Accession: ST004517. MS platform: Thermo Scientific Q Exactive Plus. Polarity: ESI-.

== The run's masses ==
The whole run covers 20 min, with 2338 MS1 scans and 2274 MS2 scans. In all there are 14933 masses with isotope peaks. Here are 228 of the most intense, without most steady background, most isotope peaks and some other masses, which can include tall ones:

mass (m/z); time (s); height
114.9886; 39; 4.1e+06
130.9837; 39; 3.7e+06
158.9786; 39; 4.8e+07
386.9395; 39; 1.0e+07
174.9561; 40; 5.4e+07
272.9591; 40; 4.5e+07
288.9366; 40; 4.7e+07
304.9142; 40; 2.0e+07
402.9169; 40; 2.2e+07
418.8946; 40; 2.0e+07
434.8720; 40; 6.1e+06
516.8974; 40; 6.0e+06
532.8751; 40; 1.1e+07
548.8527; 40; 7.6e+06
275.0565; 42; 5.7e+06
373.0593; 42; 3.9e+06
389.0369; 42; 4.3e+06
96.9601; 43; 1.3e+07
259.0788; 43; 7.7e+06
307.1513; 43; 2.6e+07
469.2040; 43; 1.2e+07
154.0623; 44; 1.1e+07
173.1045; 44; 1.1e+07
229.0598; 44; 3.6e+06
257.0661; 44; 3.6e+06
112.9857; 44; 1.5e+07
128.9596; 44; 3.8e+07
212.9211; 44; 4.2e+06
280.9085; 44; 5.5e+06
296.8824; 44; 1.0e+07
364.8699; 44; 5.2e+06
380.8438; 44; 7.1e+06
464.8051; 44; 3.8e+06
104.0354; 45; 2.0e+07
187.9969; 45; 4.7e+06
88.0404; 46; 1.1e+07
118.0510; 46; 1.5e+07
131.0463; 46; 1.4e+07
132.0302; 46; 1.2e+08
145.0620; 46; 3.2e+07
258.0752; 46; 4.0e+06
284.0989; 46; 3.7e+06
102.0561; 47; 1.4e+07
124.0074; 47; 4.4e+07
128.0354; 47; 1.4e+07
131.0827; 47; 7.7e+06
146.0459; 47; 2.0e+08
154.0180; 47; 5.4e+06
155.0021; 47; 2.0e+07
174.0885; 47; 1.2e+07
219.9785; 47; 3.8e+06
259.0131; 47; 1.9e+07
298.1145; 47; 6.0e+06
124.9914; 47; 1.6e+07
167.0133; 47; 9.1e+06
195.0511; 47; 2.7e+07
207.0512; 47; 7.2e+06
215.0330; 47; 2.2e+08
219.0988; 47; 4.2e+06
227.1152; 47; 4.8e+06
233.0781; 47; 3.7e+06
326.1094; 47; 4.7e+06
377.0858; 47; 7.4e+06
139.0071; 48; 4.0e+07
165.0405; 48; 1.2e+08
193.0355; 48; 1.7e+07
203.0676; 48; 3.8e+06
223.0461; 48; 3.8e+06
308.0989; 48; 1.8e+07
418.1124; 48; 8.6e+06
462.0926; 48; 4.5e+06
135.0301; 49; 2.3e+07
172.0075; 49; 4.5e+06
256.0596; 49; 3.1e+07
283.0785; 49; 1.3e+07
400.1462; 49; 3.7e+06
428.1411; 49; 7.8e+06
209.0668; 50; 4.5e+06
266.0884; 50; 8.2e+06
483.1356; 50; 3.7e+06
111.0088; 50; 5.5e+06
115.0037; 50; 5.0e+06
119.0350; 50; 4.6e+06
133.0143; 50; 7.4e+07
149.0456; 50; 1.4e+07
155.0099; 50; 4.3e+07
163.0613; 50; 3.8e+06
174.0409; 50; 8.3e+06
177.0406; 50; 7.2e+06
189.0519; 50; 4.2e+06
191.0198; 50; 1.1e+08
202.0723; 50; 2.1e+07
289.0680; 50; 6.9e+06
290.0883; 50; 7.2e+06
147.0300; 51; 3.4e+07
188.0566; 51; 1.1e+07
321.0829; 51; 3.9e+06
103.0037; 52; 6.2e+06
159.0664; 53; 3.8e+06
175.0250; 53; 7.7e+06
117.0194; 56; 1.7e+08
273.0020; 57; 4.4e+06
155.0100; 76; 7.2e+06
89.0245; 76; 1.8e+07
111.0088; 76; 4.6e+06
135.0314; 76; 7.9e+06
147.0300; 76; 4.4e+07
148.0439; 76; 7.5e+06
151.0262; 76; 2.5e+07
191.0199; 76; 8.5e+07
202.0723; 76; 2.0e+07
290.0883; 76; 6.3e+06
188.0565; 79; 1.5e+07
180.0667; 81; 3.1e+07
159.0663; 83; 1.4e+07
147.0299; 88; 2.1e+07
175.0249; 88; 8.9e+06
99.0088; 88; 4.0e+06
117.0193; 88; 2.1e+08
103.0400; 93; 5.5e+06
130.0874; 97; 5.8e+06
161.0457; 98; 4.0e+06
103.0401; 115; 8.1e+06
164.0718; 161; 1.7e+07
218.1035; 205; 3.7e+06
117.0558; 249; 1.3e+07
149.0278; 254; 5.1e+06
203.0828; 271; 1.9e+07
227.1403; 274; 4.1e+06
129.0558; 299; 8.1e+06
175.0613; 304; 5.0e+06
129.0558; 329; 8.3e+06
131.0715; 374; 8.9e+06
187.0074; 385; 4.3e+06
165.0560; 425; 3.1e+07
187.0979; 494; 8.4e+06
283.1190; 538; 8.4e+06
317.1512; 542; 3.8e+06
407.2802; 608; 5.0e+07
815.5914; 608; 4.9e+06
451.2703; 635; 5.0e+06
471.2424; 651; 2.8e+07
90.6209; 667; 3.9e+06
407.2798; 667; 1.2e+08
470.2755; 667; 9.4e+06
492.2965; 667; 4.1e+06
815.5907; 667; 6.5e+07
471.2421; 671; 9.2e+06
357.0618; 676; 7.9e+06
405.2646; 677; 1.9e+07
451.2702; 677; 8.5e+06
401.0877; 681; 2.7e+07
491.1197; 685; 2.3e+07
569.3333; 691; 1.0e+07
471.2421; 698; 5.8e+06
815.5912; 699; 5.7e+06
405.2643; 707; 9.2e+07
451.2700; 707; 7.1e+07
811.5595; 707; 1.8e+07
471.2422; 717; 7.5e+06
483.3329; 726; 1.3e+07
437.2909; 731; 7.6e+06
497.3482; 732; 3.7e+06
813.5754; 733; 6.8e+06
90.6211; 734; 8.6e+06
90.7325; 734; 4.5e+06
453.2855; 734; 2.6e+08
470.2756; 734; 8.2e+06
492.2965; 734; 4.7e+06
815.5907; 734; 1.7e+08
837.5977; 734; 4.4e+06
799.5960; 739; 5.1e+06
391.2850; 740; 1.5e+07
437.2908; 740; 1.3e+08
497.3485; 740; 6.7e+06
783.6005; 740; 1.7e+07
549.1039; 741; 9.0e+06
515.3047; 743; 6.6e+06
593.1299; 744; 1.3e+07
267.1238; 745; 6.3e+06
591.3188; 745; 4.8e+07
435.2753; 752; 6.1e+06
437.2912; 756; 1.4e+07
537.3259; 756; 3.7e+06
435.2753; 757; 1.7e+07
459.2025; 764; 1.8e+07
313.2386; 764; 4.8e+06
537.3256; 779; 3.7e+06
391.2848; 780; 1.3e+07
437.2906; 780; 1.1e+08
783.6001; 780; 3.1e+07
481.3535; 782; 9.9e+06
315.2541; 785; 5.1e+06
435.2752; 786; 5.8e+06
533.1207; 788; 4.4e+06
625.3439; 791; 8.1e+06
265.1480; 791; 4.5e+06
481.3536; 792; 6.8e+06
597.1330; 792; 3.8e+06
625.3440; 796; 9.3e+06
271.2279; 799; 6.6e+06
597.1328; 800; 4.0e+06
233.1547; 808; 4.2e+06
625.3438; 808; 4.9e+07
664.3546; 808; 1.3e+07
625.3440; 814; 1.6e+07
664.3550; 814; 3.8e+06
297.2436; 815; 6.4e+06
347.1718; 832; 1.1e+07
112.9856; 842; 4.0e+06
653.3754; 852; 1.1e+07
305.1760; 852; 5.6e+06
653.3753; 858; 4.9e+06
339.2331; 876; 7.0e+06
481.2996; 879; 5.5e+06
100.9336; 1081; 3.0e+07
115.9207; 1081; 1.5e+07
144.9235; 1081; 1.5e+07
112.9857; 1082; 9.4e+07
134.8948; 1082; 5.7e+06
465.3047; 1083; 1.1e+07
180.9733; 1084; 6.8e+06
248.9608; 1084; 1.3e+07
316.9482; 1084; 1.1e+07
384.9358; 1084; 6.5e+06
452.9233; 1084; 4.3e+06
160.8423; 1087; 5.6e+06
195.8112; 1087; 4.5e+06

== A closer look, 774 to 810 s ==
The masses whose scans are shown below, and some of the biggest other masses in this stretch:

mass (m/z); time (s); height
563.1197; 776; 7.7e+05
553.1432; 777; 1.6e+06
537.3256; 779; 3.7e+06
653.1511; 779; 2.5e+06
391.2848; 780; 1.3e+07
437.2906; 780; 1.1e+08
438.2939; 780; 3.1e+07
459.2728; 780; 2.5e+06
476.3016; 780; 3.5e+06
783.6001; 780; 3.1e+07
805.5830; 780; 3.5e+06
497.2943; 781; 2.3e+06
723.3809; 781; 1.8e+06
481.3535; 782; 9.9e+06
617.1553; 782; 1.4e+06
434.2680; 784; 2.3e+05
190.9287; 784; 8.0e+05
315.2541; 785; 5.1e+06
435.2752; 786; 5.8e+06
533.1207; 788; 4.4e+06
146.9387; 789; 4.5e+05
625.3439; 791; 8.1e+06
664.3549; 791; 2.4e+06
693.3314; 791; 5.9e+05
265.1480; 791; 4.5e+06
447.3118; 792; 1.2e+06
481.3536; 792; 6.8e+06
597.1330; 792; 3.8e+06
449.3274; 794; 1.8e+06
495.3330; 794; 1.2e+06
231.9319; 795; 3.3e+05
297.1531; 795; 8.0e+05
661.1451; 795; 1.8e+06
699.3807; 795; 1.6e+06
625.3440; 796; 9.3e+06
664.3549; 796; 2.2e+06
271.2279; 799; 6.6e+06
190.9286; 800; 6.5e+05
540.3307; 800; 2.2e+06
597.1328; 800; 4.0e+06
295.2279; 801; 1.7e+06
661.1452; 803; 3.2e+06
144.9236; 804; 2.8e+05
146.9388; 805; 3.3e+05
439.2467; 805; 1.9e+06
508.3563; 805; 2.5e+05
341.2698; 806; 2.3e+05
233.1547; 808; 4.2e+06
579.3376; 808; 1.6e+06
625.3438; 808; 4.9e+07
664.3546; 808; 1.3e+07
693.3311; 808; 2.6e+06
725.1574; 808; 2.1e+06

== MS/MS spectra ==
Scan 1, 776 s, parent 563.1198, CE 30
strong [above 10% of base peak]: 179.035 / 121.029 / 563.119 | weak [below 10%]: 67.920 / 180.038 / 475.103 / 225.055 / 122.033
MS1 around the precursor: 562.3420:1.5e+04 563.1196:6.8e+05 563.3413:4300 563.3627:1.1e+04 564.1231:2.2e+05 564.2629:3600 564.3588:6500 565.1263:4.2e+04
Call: C29H23O12-; most likely C29H24O12 as [M-H]-. No structure assigned.
Fragment ions: 563.119 = C29H23O12- precursor | 179.035 = C9H7O4- | 121.029 = C7H5O2-

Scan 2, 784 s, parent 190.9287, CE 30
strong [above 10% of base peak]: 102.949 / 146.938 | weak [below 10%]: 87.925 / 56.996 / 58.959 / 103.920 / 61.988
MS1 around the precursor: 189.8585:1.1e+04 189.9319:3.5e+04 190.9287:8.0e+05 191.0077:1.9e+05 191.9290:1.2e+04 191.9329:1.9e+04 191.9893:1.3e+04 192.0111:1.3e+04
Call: Likely inorganic or metal-containing ion.

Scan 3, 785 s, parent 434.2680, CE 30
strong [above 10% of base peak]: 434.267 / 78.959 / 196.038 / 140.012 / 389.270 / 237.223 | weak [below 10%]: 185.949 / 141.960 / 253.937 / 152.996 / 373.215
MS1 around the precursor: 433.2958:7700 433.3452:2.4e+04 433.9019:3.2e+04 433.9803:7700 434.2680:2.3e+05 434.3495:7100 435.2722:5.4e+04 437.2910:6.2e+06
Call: The ion is C21H41NO6P-. Class: Glycerophospholipids.
Fragment ions: 434.267 = C21H41NO6P- precursor | 373.215 = C19H34O5P- (C2H7NO lost) | 237.223 = C16H29O- | 196.038 = C5H11NO5P- | 152.996 = C3H6O5P- | 140.012 = C2H7NO4P- | 78.959 = O3P-

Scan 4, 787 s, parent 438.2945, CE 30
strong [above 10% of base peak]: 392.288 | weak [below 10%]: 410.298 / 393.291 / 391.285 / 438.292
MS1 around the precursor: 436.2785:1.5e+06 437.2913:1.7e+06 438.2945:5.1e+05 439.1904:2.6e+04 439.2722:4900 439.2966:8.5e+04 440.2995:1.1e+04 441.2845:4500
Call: The ion is C25H41O6-. The selected precursor is its M+1 isotope peak.

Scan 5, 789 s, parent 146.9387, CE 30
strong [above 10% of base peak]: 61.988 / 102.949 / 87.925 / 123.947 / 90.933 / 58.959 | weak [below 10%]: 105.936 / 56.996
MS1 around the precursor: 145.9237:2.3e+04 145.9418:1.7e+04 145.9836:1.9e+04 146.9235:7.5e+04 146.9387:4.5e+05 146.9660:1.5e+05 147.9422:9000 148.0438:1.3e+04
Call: Likely inorganic or metal-containing ion.

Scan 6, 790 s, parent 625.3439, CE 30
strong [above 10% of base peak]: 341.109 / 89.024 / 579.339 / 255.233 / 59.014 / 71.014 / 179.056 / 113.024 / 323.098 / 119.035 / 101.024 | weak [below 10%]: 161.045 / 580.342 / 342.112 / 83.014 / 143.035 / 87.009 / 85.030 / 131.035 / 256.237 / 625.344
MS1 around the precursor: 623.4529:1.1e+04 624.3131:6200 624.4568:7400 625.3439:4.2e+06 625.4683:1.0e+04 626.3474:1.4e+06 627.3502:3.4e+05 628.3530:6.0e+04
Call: The ion is C29H53O14-.
Fragment ions: 625.344 = C29H53O14- precursor | 579.339 = C28H51O12- (CH2O2 lost) | 341.109 = C12H21O11- | 323.098 = C12H19O10- | 255.233 = C16H31O2- | 179.056 = C6H11O6- | 161.045 = C6H9O5- | 143.035 = C6H7O4- | 119.035 = C4H7O4- | 113.024 = C5H5O3- | 101.024 = C4H5O3- | 89.024 = C3H5O3- | 87.009 = C3H3O3- | 83.014 = C4H3O2- | 71.014 = C3H3O2- | 59.014 = C2H3O2-

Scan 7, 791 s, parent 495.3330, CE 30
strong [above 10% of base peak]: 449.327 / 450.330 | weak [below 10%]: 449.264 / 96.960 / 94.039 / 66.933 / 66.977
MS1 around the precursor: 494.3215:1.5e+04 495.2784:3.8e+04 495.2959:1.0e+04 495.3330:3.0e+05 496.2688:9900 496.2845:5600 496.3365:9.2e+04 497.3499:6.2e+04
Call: The ion is C28H47O7-.
Fragment ions: 449.327 = C27H45O5- (CH2O2 lost)

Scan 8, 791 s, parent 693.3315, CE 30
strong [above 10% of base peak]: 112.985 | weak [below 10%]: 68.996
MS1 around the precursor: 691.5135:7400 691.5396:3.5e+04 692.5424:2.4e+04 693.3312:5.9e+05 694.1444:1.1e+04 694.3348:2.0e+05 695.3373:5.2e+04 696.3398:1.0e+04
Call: Tentative composition C30H54NaO16-. This ion alone may not settle the call.
Fragment ions: 112.985 = C2H2NaO4-

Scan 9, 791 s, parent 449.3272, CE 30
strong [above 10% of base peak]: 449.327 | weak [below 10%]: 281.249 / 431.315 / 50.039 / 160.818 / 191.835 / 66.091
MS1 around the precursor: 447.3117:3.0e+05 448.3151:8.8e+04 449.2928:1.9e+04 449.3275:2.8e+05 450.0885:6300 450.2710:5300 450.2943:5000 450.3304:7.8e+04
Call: Elutes with scan 7, whose fragments include this mass, so it may be a piece broken off in the ion source. From this scan alone: C27H45O5-; most likely C27H46O5 as [M-H]-. No structure assigned. Class: Steroids and steroid derivatives.
Ranked candidates for C27H46O5 [M-H]-: 1beta,3alpha,7alpha-trihydroxy-5beta-cholestan-26-oic acid, CC(CCCC(C)C1CCC2C3C(O)CC4CC(O)CC(O)C4(C)C3CCC12C)C(=O)O: 0.07 | CC(CCCC(C)C1CCC2C3C(O)C(O)C4CC(O)CCC4(C)C3CCC12C)C(=O)O: 0.05 | CC(CCCC(C)C1CC(O)C2C3C(O)CC4CC(O)CCC4(C)C3CCC12C)C(=O)O: 0.04 | CCC1C(O)C2C(CC(O)C3(C)C(C(C)CC(C)C(=O)O)CCC23)C2(C)CCC(O)CC12: 0.04 | trihydroxycholestanoic acid, CC(CCCC(C)C1CCC2C3C(O)CC4CC(O)CCC4(C)C3CC(O)C12C)C(=O)O: 0.03 | something else: 0.77
Fragment ions: 449.327 = C27H45O5- precursor | 431.315 = C27H43O4- (H2O lost) | 281.249 = C18H33O2-

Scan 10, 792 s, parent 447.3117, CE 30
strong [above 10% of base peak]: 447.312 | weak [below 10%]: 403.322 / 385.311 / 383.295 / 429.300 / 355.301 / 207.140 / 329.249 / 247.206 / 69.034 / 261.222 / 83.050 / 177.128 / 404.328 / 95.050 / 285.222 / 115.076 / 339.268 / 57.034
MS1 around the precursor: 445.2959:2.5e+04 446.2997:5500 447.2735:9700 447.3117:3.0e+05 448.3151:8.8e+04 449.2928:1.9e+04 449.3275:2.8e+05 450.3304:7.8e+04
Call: The ion is C27H43O5-. Possibly formed in the source.
Fragment ions: 447.312 = C27H43O5- precursor | 429.300 = C27H41O4- (H2O lost) | 403.322 = C26H43O3- (CO2 lost) | 385.311 = C26H41O2- (CH2O3 lost) | 383.295 = C26H39O2- (CH2O2 + H2O lost) | 355.301 = C25H39O- (C2H4O4 lost) | 329.249 = C22H33O2- | 285.222 = C20H29O- | 261.222 = C18H29O- | 247.206 = C17H27O- | 207.140 = C13H19O2- | 177.128 = C12H17O- | 115.076 = C6H11O2- | 95.050 = C6H7O- | 83.050 = C5H7O- | 69.034 = C4H5O- | 57.034 = C3H5O-

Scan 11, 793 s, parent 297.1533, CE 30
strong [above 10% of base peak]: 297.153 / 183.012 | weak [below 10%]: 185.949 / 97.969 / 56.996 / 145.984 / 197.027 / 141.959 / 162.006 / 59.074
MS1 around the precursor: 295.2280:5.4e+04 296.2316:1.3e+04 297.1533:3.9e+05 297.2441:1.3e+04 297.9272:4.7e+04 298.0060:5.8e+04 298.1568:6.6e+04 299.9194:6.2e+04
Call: C16H25O3S-; most likely C16H26O3S as [M-H]-. No structure assigned.
Ranked candidates for C16H26O3S [M-H]-: 4-decan-5-ylbenzenesulfonic acid, CCCCCC(CCCC)c1ccc(S(=O)(=O)O)cc1: 0.10 | something else: 0.90
Fragment ions: 297.153 = C16H25O3S- precursor | 197.027 = C9H9O3S- | 183.012 = C8H7O3S-

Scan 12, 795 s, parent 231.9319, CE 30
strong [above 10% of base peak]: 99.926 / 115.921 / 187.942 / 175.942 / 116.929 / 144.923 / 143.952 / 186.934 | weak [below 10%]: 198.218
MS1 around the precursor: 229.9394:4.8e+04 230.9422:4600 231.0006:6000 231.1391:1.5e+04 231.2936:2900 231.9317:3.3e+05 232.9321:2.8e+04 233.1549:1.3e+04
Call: Likely inorganic or metal-containing ion.

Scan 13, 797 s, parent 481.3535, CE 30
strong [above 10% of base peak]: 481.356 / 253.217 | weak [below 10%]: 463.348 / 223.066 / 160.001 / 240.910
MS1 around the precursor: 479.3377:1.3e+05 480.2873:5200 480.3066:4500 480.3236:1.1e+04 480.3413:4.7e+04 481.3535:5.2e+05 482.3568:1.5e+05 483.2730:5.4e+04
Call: Tentative composition C28H49O6-.

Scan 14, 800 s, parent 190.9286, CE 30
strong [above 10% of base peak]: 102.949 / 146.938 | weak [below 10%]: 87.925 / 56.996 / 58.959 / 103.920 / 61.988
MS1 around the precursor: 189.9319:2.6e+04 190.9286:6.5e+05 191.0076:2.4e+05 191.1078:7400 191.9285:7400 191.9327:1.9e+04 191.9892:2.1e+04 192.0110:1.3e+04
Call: Likely inorganic or metal-containing ion.

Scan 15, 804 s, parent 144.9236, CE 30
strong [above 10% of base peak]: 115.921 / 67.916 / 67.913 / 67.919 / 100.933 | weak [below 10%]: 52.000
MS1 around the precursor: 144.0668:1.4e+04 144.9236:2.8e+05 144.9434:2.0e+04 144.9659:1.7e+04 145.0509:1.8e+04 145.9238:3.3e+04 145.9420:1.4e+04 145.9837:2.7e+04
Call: Likely inorganic or metal-containing ion.

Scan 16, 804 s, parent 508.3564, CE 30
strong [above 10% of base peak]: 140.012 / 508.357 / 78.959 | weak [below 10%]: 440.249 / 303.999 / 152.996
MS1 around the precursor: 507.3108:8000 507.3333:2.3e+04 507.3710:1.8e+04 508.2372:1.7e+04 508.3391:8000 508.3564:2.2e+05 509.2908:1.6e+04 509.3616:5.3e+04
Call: Tentatively CC(C)CCCC(C)C1CCC2C3CC=C4CC(OP(=O)(O)OCCN)CCC4(C)C3CCC12C (C29H52NO4P, [M-H]-). This scan alone may not settle the call.
Ranked candidates for C29H52NO4P [M-H]-: CC(C)CCCC(C)C1CCC2C3CC=C4CC(OP(=O)(O)OCCN)CCC4(C)C3CCC12C: 0.53 | something else: 0.47
Fragment ions: 508.357 = C29H51NO4P- precursor | 140.012 = C2H7NO4P- | 78.959 = O3P-

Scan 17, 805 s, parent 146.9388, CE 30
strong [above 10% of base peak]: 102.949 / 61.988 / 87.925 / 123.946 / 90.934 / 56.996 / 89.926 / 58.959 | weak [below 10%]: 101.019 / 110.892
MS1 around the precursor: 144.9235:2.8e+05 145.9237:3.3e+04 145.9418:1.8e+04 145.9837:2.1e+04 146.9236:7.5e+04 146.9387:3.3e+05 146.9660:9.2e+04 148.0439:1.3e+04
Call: Likely inorganic or metal-containing ion.

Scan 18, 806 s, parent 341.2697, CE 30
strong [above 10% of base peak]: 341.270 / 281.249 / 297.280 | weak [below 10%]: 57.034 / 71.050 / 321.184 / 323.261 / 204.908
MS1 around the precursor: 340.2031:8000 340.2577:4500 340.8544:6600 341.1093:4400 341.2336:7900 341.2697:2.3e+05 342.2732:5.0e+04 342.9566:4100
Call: The ion is C20H37O4-. Class: Fatty Acyls.
Fragment ions: 341.270 = C20H37O4- precursor | 297.280 = C19H37O2- (CO2 lost) | 281.249 = C18H33O2- (C2H4O2 lost) | 71.050 = C4H7O- | 57.034 = C3H5O-

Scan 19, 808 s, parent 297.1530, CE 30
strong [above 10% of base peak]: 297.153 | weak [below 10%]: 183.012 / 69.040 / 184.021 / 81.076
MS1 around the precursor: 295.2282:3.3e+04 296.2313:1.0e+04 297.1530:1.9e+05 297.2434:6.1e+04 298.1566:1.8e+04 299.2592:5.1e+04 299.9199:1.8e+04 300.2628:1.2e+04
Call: Tentative composition C16H25O3S-.
Ranked candidates for C16H26O3S [M-H]-: 4-decylbenzenesulfonic acid, CCCCCCCCCCc1ccc(S(=O)(=O)O)cc1: 0.26 | something else: 0.74
Fragment ions: 297.153 = C16H25O3S- precursor | 184.021 = C8H8O3S-• | 183.012 = C8H7O3S-

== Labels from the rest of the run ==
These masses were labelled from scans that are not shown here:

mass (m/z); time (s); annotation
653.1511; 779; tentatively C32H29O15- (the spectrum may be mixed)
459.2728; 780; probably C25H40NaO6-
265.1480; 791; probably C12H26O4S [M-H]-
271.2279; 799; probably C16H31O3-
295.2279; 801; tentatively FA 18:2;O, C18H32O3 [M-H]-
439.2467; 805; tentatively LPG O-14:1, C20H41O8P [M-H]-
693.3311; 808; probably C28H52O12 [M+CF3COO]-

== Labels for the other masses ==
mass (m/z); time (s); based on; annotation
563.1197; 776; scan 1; probably C29H24O12 [M-H]-
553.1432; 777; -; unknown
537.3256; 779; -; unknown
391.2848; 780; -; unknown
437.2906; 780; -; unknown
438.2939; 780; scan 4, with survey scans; probably an isotope peak of 437.2906
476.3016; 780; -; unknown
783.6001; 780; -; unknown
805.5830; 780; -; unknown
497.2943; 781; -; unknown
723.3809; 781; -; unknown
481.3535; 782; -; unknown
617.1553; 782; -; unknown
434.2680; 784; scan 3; C21H41NO6P-
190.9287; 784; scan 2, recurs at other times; probably an inorganic or metal-containing ion (perhaps background, or a peak's tail)
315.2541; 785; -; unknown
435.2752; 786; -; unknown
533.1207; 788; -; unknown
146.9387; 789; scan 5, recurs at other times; probably an inorganic or metal-containing ion (perhaps background, or a peak's tail)
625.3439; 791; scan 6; C29H53O14-
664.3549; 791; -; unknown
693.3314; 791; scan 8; tentatively C30H54NaO16-
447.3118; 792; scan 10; C27H43O5-
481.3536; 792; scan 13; tentatively C28H49O6-
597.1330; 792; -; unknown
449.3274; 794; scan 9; probably C27H46O5 [M-H]-
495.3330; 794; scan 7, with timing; probably [M+HCOO]- of the molecule that gives 449.3274 (C27H46O5)
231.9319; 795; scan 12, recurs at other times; probably an inorganic or metal-containing ion (perhaps background, or a peak's tail)
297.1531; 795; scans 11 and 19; probably C16H26O3S [M-H]-
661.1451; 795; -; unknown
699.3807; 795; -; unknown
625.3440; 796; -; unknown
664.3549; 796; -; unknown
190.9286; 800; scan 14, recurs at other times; probably an inorganic or metal-containing ion (perhaps background, or a peak's tail)
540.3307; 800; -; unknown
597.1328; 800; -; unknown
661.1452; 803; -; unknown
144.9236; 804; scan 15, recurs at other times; probably an inorganic or metal-containing ion (perhaps background, or a peak's tail)
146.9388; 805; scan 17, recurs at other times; probably an inorganic or metal-containing ion (perhaps background, or a peak's tail)
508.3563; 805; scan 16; tentatively CC(C)CCCC(C)C1CCC2C3CC=C4CC(OP(=O)(O)OCCN)CCC4(C)C3CCC12C, C29H52NO4P [M-H]-
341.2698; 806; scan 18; C20H37O4-
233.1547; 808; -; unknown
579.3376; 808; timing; probably [M-H]- of the molecule that gives 693.3311 (C28H52O12)
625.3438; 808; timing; probably [M+HCOO]- of the molecule that gives 693.3311 (C28H52O12)
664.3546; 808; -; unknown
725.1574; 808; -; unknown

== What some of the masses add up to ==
- At 794 s, 2 masses probably come from one molecule, C27H46O5: 449.3274 [M-H]- and 495.3330 [M+HCOO]-.
- At 808 s, 3 masses probably come from one molecule, C28H52O12: 693.3311 [M+CF3COO]-, 579.3376 [M-H]- and 625.3438 [M+HCOO]-.